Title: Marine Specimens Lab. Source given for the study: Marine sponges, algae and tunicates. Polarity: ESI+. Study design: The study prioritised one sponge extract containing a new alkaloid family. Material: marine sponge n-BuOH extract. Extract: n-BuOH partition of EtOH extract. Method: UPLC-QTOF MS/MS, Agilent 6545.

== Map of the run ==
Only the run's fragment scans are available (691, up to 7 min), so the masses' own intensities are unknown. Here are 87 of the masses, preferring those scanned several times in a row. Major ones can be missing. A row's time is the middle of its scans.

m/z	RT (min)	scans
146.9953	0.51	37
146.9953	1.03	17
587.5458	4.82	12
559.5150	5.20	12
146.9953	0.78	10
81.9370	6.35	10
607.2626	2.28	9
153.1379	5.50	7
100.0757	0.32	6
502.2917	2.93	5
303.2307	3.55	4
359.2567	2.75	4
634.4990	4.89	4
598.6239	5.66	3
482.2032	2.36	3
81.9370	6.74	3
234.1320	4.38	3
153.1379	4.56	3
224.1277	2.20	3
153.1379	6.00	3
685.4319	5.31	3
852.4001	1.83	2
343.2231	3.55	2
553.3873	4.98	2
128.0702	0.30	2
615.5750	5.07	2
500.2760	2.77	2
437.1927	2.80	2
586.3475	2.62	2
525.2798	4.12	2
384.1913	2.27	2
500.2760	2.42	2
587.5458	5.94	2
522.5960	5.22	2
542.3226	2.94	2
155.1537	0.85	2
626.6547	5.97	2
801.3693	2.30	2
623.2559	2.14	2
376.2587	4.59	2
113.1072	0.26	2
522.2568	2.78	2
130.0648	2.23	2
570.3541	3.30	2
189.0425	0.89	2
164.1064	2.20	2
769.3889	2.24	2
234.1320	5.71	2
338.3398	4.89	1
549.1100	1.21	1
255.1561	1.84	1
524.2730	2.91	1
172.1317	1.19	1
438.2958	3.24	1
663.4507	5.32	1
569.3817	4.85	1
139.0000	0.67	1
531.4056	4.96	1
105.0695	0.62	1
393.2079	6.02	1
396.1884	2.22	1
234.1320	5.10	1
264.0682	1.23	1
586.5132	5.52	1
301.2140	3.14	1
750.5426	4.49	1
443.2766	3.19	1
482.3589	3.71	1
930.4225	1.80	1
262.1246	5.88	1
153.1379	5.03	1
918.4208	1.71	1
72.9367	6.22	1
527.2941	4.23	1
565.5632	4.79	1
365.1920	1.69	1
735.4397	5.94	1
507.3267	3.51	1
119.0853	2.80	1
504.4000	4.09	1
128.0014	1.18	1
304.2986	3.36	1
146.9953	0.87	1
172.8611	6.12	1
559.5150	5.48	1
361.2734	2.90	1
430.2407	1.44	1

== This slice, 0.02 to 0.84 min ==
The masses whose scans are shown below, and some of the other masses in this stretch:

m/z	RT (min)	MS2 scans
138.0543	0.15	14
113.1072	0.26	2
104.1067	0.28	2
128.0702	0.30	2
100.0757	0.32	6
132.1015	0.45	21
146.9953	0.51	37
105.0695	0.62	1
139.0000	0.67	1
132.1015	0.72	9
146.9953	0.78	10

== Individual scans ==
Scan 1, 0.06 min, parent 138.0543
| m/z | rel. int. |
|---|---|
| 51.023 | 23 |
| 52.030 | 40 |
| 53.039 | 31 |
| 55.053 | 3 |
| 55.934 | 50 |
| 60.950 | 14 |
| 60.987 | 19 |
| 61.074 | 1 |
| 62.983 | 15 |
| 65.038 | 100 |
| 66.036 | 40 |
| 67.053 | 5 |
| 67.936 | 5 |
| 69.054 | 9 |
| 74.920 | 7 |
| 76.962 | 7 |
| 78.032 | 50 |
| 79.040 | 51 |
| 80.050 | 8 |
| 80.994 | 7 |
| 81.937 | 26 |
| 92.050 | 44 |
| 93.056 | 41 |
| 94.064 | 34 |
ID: Assigned product ions: 94.064 C6H8N+, 92.050 C6H6N+, 78.032 C5H4N+, 65.038 C5H5+, 53.039 C4H5+, 51.023 C4H3+. Ion formula C7H8NO2+; adduct and structure open.

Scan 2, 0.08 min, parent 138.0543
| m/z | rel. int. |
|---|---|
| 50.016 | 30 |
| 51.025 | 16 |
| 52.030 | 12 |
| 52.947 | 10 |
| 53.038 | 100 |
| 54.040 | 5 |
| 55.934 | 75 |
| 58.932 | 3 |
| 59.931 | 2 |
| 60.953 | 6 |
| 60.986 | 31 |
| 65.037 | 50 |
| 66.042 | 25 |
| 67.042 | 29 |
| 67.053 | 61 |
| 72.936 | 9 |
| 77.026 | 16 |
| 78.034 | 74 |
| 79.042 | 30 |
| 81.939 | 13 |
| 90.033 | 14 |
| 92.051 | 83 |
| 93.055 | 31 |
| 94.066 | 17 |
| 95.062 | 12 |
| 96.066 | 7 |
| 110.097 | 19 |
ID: Fragments: 78.034 C5H4N+, 67.053 C5H7+, 53.038 C4H5+. Ion formula C7H8NO2+; adduct and structure open. Class: Pyridines and derivatives.

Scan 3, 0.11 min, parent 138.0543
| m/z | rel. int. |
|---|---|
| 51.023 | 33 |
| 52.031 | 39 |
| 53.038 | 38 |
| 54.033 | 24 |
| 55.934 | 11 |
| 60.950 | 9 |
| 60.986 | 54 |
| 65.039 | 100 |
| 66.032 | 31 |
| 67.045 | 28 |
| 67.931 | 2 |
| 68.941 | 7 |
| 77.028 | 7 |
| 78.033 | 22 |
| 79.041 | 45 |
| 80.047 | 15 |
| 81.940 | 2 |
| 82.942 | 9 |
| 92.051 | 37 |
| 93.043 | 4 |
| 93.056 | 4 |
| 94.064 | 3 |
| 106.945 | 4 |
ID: Assigned ions: 65.039 C5H5+, 53.038 C4H5+. Ion formula C7H8NO2+; adduct and structure open.

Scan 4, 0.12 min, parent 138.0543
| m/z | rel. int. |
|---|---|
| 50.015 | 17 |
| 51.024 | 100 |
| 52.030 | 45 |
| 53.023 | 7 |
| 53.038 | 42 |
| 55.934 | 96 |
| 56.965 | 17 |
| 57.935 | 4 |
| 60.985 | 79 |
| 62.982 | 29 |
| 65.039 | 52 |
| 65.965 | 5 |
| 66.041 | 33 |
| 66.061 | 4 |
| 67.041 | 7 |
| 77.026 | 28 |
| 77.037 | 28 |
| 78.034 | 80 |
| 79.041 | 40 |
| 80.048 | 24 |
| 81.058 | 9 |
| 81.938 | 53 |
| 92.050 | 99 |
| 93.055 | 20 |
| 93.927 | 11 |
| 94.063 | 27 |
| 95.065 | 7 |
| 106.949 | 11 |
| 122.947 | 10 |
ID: Assigned product ions: 92.050 C6H6N+, 78.034 C5H4N+, 65.039 C5H5+, 51.024 C4H3+. Ion formula C7H8NO2+; adduct and structure open.

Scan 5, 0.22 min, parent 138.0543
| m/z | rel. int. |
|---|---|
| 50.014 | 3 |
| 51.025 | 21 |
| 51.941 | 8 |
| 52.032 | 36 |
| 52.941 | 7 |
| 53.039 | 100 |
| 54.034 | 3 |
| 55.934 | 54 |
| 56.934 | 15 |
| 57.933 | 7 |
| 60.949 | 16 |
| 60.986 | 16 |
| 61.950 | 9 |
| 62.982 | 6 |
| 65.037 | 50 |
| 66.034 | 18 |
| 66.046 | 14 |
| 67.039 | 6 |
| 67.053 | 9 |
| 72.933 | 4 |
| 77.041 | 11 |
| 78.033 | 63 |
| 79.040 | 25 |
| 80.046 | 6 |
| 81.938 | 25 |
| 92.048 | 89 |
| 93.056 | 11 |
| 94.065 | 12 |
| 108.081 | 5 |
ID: Fragments: 94.065 C6H8N+, 92.048 C6H6N+, 78.033 C5H4N+, 66.034 C4H4N+, 65.037 C5H5+, 53.039 C4H5+. Ion formula C7H8NO2+; adduct and structure open.

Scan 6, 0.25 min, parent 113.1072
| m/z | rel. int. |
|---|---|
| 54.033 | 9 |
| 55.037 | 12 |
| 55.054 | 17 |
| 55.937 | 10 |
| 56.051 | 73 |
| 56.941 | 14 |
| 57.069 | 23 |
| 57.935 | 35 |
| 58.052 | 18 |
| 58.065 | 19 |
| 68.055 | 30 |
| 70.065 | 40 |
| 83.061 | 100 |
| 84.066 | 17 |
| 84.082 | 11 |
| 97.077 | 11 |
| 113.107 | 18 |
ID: Fragment formulas: 83.061 C4H7N2+, 56.051 C3H6N+. C6H13N2+; most likely C6H12N2 as [M+H]+. No structure assigned.
Possible structures for C6H12N2 [M+H]+ (probability): 1,4-Diazabicyclo[2.2.2]octane, C1CN2CCN1CC2: 0.39 | none of these: 0.61

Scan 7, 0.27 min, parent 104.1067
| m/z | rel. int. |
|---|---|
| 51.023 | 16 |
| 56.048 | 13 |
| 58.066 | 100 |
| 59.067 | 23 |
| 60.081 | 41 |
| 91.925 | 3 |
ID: Fragment formulas: 60.081 C3H10N+, 58.066 C3H8N+. Ion formula C5H14NO+; adduct and structure open.

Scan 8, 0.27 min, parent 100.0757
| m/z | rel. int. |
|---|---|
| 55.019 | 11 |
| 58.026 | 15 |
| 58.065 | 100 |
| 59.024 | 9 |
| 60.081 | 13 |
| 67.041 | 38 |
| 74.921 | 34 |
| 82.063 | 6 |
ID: Assigned product ions: 58.065 C3H8N+, 55.019 C3H3O+. Ion formula C5H10NO+; adduct and structure open.
Possible structures for C5H9NO [M+H]+ (probability): 1-(cyclopropylamino)ethenol, C=C(O)NC1CC1: 0.13 | N-(oxiran-2-yl)propan-1-imine, CCC=NC1CO1: 0.05 | N-ethylprop-2-en-1-imine oxide, C=CC=[N+]([O-])CC: 0.05 | N-prop-2-enylacetamide, C=CCNC(C)=O: 0.03 | none of these: 0.74

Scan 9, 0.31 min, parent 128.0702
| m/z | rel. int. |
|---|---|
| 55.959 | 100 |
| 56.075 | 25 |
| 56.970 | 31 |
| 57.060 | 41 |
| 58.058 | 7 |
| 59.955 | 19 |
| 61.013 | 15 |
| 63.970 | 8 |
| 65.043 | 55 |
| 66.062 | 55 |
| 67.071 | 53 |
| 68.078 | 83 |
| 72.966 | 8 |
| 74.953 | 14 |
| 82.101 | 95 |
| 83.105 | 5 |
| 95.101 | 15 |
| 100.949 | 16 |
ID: Ion formula probably C6H10NO2+. This scan alone may not settle the call. Some main peaks are unassigned, so the spectrum may be mixed.

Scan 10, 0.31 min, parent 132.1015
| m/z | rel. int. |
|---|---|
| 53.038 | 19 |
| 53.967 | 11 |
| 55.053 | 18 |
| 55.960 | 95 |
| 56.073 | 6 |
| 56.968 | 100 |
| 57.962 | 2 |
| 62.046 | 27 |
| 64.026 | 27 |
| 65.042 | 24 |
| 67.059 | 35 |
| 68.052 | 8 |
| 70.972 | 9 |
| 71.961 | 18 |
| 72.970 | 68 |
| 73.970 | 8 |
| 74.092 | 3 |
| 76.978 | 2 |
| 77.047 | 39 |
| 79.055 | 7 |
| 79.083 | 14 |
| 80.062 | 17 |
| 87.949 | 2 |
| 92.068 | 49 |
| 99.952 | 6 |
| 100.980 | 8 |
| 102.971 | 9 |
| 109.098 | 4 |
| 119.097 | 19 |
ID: Ion formula probably C6H14NO2+. This scan alone may not settle the call. Some main peaks are unassigned, so the spectrum may be mixed.

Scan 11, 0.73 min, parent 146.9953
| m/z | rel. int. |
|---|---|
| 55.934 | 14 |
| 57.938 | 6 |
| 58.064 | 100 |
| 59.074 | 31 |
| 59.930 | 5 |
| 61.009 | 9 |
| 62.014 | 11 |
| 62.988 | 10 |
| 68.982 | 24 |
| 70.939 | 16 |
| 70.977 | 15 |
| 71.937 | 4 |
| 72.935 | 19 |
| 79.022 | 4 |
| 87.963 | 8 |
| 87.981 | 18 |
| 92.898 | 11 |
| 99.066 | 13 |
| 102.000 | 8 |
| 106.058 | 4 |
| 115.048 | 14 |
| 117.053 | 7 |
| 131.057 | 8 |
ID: Likely inorganic or metal-containing ion. This scan alone may not settle the call.

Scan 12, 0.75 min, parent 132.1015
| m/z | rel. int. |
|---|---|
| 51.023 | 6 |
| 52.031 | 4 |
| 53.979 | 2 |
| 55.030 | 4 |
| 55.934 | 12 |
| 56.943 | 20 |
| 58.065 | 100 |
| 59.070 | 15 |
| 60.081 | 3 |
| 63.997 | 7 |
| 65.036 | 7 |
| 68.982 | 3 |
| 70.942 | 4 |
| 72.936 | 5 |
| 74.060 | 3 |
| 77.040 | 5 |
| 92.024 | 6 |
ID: Assigned ions: 58.065 C3H8N+, 51.023 C4H3+. C6H14NO2+; most likely C6H13NO2 as [M+H]+. No structure assigned.

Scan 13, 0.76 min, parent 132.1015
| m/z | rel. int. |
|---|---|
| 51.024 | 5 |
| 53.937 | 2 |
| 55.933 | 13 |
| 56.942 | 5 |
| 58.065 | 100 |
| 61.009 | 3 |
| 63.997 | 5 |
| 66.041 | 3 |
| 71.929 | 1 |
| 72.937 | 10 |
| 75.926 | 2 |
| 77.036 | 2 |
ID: Assigned ions: 58.065 C3H8N+, 51.024 C4H3+. C6H14NO2+; most likely C6H13NO2 as [M+H]+. No structure assigned.

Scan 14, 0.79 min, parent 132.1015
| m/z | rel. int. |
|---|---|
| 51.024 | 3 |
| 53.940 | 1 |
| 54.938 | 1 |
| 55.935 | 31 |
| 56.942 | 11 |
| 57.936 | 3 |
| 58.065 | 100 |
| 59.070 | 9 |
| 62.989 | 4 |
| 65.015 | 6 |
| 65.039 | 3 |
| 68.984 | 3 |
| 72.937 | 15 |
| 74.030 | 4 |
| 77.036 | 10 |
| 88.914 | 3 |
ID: C6H14NO2+; most likely C6H13NO2 as [M+H]+. No structure assigned.

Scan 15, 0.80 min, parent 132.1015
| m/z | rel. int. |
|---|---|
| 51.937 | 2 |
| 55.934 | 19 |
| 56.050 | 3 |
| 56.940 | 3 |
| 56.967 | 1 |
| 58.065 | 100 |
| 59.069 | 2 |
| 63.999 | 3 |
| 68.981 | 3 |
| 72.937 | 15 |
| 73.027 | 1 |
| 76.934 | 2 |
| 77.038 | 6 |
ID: C6H14NO2+; most likely C6H13NO2 as [M+H]+. No structure assigned. Class: Carboxylic acids and derivatives.

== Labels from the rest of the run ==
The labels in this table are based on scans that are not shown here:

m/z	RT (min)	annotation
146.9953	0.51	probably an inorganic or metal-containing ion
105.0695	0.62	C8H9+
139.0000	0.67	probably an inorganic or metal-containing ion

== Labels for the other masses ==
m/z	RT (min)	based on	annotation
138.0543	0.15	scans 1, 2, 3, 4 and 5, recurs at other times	C7H8NO2+ (perhaps background, or a peak's tail)
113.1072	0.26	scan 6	probably C6H12N2 [M+H]+
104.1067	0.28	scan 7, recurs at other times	C5H14NO+ (perhaps background, or a peak's tail)
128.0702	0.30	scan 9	tentatively C6H10NO2+ (the spectrum may be mixed)
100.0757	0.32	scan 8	C5H10NO+
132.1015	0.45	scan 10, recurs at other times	tentatively C6H14NO2+ (the spectrum may be mixed) (perhaps background, or a peak's tail)
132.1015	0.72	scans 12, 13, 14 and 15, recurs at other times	probably C6H13NO2 [M+H]+ (perhaps background, or a peak's tail)
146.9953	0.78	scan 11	probably an inorganic or metal-containing ion